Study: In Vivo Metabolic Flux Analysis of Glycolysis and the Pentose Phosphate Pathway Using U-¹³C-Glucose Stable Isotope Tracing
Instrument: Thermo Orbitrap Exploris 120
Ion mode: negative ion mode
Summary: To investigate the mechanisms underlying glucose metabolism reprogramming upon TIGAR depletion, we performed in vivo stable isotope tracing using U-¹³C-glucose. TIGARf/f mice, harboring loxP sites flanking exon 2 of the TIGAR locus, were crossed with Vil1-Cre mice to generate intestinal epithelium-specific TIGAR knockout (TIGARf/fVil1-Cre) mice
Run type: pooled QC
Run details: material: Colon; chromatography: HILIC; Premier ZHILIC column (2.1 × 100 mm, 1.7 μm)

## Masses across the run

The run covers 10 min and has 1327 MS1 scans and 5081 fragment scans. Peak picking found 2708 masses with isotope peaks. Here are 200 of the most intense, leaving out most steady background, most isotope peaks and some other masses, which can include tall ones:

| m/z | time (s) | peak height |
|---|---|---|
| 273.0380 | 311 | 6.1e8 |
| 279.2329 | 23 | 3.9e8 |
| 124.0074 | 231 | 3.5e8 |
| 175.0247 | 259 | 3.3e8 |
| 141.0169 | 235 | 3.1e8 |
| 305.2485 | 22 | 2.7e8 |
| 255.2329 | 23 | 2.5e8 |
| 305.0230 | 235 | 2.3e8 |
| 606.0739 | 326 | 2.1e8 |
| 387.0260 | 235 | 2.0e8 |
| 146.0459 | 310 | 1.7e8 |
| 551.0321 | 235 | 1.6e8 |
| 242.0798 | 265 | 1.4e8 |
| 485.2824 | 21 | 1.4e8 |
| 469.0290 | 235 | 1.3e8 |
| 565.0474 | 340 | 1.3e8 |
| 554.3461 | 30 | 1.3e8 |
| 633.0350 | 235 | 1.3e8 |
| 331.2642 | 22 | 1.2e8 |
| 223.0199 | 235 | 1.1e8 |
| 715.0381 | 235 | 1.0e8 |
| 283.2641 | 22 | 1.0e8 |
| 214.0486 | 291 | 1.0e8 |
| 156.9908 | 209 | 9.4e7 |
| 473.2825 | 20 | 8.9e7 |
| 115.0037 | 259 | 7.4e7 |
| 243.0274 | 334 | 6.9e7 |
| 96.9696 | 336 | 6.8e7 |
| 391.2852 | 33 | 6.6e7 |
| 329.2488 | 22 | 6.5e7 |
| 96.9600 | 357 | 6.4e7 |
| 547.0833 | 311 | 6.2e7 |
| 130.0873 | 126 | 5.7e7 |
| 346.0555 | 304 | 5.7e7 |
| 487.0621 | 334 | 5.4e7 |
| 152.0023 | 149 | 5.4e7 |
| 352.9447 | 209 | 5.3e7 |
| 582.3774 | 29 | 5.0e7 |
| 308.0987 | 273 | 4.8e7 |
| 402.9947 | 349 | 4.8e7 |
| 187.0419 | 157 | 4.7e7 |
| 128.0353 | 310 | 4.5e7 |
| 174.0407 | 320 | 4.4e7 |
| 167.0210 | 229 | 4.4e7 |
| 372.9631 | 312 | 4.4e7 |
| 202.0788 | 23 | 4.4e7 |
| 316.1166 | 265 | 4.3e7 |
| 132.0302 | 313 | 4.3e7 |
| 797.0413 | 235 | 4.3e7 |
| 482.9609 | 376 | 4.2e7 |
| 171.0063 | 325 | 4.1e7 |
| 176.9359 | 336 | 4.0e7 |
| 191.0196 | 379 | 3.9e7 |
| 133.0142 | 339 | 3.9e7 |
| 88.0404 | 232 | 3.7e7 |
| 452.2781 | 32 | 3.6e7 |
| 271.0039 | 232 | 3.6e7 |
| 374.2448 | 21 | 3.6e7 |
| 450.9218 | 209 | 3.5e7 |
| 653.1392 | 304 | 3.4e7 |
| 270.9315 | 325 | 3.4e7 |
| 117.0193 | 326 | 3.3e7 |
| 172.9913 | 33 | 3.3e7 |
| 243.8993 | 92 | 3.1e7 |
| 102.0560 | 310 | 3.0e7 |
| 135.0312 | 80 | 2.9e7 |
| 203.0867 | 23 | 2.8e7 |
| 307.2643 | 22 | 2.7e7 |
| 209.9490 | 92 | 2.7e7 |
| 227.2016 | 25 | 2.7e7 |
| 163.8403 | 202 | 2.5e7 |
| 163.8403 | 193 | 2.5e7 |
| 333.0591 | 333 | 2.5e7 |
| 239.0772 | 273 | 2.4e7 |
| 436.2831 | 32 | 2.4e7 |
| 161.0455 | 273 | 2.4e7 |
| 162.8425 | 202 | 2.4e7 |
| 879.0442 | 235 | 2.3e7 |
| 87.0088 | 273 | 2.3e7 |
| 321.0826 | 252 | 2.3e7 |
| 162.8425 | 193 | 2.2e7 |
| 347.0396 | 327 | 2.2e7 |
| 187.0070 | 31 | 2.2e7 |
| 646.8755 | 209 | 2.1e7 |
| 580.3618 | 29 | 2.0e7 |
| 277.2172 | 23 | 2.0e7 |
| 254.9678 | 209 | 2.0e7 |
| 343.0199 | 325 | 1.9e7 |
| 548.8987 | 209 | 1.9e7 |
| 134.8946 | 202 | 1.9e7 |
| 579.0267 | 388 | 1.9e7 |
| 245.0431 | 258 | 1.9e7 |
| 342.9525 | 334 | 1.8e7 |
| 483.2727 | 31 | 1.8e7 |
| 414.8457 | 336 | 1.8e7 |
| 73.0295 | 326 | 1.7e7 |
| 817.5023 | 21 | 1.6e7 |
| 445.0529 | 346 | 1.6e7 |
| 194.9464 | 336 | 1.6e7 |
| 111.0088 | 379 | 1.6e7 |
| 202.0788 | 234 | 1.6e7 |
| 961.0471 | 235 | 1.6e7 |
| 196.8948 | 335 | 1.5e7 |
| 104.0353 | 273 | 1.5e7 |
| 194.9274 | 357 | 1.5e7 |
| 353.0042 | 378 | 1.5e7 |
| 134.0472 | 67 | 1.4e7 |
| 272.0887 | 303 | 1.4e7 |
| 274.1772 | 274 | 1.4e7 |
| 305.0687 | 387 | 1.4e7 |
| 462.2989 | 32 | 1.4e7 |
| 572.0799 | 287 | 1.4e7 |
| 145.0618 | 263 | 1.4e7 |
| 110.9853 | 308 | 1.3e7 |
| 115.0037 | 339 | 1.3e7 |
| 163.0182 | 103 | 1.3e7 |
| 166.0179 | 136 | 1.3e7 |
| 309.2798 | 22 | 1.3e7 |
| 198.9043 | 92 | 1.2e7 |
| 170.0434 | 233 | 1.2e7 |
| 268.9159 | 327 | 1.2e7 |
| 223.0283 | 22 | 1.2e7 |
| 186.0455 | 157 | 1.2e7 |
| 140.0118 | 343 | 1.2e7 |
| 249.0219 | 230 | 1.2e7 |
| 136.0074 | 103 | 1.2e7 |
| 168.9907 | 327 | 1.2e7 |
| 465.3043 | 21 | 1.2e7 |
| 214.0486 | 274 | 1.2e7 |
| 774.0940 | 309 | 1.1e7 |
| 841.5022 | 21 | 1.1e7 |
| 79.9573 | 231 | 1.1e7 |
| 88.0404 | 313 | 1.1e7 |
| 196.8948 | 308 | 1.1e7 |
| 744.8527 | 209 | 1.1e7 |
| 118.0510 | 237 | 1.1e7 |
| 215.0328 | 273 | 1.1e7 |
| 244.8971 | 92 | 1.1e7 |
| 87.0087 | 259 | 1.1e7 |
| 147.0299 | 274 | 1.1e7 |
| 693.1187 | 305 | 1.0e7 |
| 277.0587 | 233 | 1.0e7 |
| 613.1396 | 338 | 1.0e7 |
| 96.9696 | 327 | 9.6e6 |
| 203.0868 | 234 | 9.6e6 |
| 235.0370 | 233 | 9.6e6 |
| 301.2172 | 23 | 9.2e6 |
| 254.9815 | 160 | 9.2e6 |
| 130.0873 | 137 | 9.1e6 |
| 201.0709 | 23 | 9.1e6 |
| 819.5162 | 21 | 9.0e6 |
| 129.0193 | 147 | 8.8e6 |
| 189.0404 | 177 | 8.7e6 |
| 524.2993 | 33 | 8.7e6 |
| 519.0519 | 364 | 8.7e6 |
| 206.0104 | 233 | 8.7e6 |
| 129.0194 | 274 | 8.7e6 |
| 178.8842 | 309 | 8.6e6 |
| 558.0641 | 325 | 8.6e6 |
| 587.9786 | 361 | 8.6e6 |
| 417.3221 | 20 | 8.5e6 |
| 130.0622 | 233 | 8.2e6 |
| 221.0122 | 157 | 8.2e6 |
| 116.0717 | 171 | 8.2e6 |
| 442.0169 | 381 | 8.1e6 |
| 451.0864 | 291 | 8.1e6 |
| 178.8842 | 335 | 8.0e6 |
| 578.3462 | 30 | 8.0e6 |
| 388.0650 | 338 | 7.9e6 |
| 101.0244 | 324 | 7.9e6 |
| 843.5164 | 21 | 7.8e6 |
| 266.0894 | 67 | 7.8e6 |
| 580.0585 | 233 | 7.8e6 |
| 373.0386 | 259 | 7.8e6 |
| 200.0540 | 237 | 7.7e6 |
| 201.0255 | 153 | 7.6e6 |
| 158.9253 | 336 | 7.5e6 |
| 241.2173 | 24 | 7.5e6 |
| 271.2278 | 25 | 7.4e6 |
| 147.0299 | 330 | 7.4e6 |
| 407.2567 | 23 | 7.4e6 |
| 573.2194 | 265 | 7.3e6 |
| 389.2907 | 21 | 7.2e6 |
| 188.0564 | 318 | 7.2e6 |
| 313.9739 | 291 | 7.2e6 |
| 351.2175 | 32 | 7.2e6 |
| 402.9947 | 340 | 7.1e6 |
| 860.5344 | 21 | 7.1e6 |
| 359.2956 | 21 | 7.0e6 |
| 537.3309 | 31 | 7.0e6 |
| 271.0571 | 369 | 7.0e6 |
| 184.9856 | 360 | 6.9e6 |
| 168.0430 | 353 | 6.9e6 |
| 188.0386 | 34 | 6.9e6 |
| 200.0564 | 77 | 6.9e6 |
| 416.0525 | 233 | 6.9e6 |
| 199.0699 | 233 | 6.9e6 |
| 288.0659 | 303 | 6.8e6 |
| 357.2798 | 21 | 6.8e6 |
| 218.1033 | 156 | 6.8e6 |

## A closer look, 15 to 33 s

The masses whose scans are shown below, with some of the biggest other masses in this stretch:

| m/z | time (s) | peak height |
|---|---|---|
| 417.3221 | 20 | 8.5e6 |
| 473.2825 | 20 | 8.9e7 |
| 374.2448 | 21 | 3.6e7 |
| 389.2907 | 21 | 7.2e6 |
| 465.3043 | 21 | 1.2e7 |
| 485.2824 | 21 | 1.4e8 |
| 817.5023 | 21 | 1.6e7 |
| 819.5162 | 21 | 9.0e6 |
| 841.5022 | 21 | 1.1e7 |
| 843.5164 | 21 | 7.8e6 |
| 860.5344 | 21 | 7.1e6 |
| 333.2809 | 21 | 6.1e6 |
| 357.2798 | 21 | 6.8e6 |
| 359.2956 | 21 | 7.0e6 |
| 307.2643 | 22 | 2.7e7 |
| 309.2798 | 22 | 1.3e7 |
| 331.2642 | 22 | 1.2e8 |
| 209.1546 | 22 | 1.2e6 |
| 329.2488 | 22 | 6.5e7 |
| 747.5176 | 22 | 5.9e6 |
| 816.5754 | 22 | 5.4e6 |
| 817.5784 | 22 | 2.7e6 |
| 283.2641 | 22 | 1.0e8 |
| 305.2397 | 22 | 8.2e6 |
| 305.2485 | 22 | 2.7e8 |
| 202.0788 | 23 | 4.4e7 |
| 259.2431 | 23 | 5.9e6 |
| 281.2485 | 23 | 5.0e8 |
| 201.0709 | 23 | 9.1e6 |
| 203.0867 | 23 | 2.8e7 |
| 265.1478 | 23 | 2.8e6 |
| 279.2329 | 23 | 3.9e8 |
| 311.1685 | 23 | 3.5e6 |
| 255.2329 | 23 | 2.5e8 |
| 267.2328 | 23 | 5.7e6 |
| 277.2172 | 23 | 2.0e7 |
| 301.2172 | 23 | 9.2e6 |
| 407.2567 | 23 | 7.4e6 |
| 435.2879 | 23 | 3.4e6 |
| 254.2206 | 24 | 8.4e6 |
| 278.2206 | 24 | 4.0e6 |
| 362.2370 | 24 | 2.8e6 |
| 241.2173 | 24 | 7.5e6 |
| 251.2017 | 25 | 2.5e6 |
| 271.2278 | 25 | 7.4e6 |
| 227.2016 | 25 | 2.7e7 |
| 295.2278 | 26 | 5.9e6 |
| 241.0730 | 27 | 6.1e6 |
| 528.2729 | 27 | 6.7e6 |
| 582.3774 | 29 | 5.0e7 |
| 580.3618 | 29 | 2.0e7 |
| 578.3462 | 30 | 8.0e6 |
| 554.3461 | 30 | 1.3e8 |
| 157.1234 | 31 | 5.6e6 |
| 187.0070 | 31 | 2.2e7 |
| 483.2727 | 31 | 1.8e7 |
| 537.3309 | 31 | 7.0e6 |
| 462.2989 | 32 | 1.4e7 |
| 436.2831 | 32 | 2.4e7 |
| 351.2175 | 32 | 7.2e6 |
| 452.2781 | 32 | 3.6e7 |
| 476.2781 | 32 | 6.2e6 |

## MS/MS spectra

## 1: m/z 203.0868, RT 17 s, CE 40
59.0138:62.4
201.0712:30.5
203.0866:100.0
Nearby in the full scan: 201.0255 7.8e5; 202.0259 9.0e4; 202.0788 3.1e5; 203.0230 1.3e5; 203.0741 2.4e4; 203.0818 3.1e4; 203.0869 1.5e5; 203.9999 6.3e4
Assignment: Ion formula C16H11-; adduct and structure open. May be an in-source fragment. The spectrum may be mixed.

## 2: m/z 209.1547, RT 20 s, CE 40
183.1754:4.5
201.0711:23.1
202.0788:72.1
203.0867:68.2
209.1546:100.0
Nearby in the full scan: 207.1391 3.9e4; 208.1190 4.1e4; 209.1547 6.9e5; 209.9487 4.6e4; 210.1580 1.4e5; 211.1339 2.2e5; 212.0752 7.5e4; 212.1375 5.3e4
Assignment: Ion formula probably C13H21O2-. May be an in-source fragment. Much of the strong signal is not assigned to this ion.

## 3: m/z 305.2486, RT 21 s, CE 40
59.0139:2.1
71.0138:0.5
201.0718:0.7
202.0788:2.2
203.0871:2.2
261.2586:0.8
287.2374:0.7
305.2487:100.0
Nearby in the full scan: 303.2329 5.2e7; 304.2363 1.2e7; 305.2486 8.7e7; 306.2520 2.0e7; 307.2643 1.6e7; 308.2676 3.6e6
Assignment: Ion formula C20H33O2-; adduct and structure open. May be an in-source fragment.

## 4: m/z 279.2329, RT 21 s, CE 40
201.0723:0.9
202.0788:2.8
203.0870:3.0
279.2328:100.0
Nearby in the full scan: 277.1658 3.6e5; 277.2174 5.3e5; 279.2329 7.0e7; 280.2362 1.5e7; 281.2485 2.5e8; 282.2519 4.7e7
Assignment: Ion formula probably C18H31O2-.

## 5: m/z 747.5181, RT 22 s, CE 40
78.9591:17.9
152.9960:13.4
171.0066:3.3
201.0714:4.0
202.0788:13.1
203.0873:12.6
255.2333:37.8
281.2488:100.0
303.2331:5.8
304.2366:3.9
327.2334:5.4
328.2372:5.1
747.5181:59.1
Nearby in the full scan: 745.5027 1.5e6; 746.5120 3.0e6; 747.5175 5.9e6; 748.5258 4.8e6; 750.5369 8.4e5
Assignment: phosphatidylglycerol (or its isomer BMP); PG 16:0_18:1; C40H77O10P; [M-H]-.
Fragment ions: 747.5181 precursor | 327.2334 C22H31O2- | 303.2331 C20H31O2- | 281.2488 C18H33O2- | 255.2333 C16H31O2- | 152.9960 C3H6O5P- | 78.9591 O3P-

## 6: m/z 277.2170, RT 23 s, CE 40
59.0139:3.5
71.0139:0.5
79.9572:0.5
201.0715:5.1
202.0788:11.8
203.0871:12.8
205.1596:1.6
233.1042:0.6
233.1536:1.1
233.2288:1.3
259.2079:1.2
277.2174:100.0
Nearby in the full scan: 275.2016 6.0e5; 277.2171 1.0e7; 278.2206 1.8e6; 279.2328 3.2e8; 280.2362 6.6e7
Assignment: C18H29O2-; most likely C18H30O2 as [M-H]-. No structure assigned.

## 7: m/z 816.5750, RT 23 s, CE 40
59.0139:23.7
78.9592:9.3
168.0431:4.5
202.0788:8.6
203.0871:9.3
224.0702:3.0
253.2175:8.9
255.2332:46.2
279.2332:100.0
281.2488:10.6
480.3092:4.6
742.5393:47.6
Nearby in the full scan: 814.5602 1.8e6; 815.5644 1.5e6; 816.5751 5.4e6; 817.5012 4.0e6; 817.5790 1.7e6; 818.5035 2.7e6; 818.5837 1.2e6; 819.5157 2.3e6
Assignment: The fragments point to phosphatidylcholine: PC 16:0_18:2, C42H80NO8P, [M+CH3COO]-.
Fragment ions: 742.5393 C41H77NO8P- | 480.3092 C23H47NO7P- | 281.2488 C18H33O2- | 279.2332 C18H31O2- | 255.2332 C16H31O2- | 253.2175 C16H29O2- | 168.0431 C4H11NO4P- | 78.9592 O3P- | 59.0139 C2H3O2-

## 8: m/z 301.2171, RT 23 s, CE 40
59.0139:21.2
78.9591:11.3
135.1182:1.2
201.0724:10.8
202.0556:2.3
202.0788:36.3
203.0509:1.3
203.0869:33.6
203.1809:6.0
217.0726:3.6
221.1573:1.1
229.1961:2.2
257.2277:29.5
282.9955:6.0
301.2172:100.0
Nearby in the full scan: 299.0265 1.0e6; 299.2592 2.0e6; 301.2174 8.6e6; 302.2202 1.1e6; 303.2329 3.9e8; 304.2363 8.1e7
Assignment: Ion formula C20H29O2-; adduct and structure open.

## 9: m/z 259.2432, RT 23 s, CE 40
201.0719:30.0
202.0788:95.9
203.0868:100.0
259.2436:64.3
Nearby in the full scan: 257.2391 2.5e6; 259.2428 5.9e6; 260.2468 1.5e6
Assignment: Ion formula probably C19H31-. Another ion of the same compound would help confirm this. Much of the strong signal is not assigned to this ion.

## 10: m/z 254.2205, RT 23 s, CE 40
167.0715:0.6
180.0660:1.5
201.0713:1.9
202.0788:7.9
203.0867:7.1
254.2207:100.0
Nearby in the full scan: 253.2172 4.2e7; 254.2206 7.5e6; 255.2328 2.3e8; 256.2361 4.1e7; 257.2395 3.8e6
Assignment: Ion formula C16H29O2-; adduct and structure open. What was isolated is the M+1 isotope of that ion.

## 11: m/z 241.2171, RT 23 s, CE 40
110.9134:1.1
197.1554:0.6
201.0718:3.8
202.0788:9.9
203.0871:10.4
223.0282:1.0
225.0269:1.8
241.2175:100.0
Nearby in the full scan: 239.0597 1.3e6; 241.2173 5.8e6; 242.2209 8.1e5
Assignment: Ion formula C15H29O2-; adduct and structure open.

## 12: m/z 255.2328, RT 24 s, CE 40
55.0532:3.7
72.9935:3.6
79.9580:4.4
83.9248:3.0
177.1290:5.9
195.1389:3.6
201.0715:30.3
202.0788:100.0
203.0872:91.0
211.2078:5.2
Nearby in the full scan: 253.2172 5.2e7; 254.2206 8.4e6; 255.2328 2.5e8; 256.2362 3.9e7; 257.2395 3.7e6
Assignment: Ion formula C16H31O2-; adduct and structure open. May be an in-source fragment. Much of the strong signal is not assigned to this ion.

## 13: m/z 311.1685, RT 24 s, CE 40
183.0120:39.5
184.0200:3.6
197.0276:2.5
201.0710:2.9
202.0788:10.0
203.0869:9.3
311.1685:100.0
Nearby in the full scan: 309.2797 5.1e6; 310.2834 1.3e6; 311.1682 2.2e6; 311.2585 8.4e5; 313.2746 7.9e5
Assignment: C17H27O3S-; most likely C17H28O3S as [M-H]-. No structure assigned. Likely class: Benzene and substituted derivatives.
Possible structures for C17H28O3S [M-H]- (probability): 4-undecan-3-ylbenzenesulfonic acid, CCCCCCCCC(CC)c1ccc(S(=O)(=O)O)cc1 0.09 | C11-LAS, CCCCCCC(CCCC)c1ccc(S(=O)(=O)O)cc1 0.06 | 4-undecan-2-ylbenzenesulfonic acid, CCCCCCCCCC(C)c1ccc(S(=O)(=O)O)cc1 0.05 | 4-undecan-6-ylbenzenesulfonic acid, CCCCCC(CCCCC)c1ccc(S(=O)(=O)O)cc1 0.04 | 4-undecan-4-ylbenzenesulfonic acid, CCCCCCCC(CCC)c1ccc(S(=O)(=O)O)cc1 (in silico) 0.03 | not listed 0.73
Fragment ions: 311.1685 precursor | 197.0276 C9H9O3S- | 183.0120 C8H7O3S-

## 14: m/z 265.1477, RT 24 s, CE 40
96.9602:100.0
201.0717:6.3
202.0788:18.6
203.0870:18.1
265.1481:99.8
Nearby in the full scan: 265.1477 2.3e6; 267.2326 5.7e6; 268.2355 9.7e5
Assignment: [M-H]- of C12H26O4S; probably Dodecyl sulfate, CCCCCCCCCCCCOS(=O)(=O)O or a near isomer. Likely class: Organic sulfuric acids and derivatives.
Fragment ions: 265.1481 precursor | 96.9602 HO4S-

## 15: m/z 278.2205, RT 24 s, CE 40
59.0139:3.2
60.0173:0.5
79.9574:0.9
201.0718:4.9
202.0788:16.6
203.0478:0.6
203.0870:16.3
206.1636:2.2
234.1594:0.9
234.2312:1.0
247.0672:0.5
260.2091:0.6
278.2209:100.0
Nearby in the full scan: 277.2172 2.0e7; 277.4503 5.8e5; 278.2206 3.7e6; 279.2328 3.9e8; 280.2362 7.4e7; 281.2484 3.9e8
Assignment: Ion formula C18H29O2-; adduct and structure open. What was isolated is the M+1 isotope of that ion.

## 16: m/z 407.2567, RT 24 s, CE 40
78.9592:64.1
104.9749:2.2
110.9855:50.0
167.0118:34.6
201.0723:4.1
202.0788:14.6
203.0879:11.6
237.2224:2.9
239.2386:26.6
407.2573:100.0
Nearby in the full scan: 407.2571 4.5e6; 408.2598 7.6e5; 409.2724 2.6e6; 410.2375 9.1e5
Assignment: Ion formula C20H40O6P-; adduct and structure open.
Fragment ions: 407.2573 precursor | 239.2386 C16H31O- | 237.2224 C16H29O- | 167.0118 C4H8O5P- | 110.9855 CH4O4P- | 78.9592 O3P-

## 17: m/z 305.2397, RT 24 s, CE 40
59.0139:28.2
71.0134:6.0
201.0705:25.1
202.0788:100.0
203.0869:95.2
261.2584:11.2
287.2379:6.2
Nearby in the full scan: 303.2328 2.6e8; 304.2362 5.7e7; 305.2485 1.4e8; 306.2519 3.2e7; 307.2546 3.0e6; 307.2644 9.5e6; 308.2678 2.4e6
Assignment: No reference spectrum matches. Formula: undetermined. Fragments with one fitting formula: 71.0134 C3H3O2-, 59.0139 C2H3O2-. The spectrum may be mixed.

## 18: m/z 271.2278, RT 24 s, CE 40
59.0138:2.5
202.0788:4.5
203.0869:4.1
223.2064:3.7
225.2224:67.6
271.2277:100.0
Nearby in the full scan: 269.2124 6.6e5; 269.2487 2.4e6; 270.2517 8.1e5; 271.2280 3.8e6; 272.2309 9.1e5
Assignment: Ion formula C16H31O3-; adduct and structure open. Likely class: Fatty Acyls.
Fragment ions: 271.2277 precursor | 225.2224 C15H29O- | 223.2064 C15H27O-

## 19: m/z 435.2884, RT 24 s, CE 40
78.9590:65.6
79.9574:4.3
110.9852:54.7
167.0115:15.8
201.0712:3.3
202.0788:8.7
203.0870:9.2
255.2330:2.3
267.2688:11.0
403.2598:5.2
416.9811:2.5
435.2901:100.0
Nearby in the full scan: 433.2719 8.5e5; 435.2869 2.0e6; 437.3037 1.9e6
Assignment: C22H44O6P-; most likely C22H45O6P as [M-H]-. No structure assigned.
Possible structures for C22H45O6P [M-H]- (probability): CCCCCCCCCCCCCCCCC=COCC(O)COP(=O)(O)OC (in silico) 0.12 | not listed 0.88
Fragment ions: 435.2901 precursor | 267.2688 C18H35O- | 167.0115 C4H8O5P- | 110.9852 CH4O4P- | 78.9590 O3P-

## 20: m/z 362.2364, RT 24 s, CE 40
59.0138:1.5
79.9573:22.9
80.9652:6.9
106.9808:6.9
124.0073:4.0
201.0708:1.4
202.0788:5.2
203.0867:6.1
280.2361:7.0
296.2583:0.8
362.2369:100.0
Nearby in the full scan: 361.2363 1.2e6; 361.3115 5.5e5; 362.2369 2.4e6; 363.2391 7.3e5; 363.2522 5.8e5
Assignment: Tentatively Tau-C16:0, CCCCCCCCCCCCCCCC(=O)NCCS(=O)(=O)O or a related isomer (C18H37NO4S, [M-H]-). Likely class: Fatty Acyls.
Fragment ions: 362.2369 precursor | 124.0073 C2H6NO3S- | 106.9808 C2H3O3S- | 80.9652 HO3S- | 59.0138 C2H3O2-

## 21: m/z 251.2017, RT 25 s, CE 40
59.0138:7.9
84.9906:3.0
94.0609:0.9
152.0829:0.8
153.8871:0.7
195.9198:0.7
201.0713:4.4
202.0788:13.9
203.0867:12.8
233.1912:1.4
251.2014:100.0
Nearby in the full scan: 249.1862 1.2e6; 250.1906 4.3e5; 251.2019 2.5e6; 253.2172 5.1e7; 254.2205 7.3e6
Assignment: Ion formula probably C16H27O2-. May be an in-source fragment.

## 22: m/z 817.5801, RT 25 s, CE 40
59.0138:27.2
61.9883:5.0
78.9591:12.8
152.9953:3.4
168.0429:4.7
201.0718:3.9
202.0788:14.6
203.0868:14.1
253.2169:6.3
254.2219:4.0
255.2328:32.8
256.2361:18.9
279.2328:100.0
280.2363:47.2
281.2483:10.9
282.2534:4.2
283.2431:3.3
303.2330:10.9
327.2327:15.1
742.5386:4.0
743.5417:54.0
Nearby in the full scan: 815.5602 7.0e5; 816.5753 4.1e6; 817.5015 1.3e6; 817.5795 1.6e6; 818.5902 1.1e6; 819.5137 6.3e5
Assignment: Probably PC 34:2, C42H80NO8P, as [M+CH3COO]-. What was isolated is the M+1 isotope of that ion.

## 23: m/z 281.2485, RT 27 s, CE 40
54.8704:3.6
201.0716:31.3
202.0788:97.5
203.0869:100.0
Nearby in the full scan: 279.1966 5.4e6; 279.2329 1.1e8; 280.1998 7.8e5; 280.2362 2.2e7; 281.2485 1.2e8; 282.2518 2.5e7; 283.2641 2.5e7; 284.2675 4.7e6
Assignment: Ion formula C18H33O2-; adduct and structure open. May be an in-source fragment. Much of the strong signal is not assigned to this ion.

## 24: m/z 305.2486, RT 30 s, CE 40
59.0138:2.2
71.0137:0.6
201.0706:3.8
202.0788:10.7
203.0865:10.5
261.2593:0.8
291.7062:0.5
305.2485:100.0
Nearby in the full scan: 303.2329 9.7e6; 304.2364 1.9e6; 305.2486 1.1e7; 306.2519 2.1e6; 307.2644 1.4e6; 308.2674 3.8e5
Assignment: Ion formula C20H33O2-; adduct and structure open.

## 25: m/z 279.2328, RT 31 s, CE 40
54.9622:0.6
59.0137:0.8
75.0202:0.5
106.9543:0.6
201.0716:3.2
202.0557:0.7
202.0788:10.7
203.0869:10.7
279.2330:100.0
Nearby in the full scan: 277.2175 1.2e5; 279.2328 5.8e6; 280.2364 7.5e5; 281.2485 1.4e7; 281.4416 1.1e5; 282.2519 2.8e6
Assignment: Ion formula probably C18H31O2-.

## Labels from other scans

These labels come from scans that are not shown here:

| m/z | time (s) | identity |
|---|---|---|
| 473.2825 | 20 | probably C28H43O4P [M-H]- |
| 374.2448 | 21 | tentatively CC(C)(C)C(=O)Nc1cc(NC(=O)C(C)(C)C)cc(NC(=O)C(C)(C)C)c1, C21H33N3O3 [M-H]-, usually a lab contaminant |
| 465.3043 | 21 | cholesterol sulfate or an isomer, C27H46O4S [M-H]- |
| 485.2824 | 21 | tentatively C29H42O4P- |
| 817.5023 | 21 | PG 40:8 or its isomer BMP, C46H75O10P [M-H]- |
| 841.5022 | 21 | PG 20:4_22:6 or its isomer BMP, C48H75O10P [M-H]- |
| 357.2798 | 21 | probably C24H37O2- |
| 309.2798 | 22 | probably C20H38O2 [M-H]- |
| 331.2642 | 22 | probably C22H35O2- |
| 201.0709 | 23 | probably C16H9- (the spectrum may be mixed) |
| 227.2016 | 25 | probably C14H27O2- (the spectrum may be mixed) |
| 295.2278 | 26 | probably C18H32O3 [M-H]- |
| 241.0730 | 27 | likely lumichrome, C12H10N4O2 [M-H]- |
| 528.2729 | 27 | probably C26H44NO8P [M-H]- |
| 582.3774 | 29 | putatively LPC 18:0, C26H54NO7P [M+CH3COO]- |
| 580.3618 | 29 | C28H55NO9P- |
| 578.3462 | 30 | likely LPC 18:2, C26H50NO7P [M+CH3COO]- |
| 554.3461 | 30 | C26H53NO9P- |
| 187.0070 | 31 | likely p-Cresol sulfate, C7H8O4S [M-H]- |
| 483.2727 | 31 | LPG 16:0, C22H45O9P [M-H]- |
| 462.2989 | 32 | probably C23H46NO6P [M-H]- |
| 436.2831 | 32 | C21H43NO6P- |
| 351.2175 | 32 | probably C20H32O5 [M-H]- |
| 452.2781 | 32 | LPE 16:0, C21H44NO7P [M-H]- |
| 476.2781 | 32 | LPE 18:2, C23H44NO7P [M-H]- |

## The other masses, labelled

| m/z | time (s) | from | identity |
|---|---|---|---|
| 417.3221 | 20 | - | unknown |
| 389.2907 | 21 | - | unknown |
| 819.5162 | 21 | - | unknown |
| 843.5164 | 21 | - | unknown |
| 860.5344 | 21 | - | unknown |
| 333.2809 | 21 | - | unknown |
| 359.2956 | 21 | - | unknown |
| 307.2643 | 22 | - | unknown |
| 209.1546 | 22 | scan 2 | tentatively C13H21O2- (the spectrum may be mixed) |
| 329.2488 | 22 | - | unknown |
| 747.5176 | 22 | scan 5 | PG 16:0_18:1 or its isomer BMP, C40H77O10P [M-H]- |
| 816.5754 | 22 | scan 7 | PC 16:0_18:2, C42H80NO8P [M+CH3COO]- |
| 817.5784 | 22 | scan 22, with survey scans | probably an isotope peak of 816.5754 |
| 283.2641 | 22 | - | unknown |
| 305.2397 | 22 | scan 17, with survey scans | probably an isotope peak of 303.2328 |
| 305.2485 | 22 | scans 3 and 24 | probably C20H33O2- |
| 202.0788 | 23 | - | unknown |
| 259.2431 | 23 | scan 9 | tentatively C19H31- (the spectrum may be mixed) |
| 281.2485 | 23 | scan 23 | probably C18H33O2- (the spectrum may be mixed) |
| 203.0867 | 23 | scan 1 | probably C16H11- (the spectrum may be mixed) |
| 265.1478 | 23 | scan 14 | likely Dodecyl sulfate or an isomer, C12H26O4S [M-H]-, usually a lab contaminant |
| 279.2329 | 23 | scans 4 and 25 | tentatively C18H31O2- |
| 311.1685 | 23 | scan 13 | probably C17H28O3S [M-H]- |
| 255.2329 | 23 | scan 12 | probably C16H31O2- (the spectrum may be mixed) |
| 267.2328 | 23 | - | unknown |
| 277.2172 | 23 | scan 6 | probably C18H30O2 [M-H]- |
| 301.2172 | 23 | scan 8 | probably C20H29O2- |
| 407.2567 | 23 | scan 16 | C20H40O6P- |
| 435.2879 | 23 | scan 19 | probably C22H45O6P [M-H]- |
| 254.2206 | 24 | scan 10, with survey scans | probably an isotope peak of 253.2172 |
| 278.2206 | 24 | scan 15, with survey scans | probably an isotope peak of 277.2172 |
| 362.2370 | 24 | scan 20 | tentatively Tau-C16:0 or an isomer, C18H37NO4S [M-H]- |
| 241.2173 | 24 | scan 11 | probably C15H29O2- |
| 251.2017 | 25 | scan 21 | tentatively C16H27O2- |
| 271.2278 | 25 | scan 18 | C16H31O3- |
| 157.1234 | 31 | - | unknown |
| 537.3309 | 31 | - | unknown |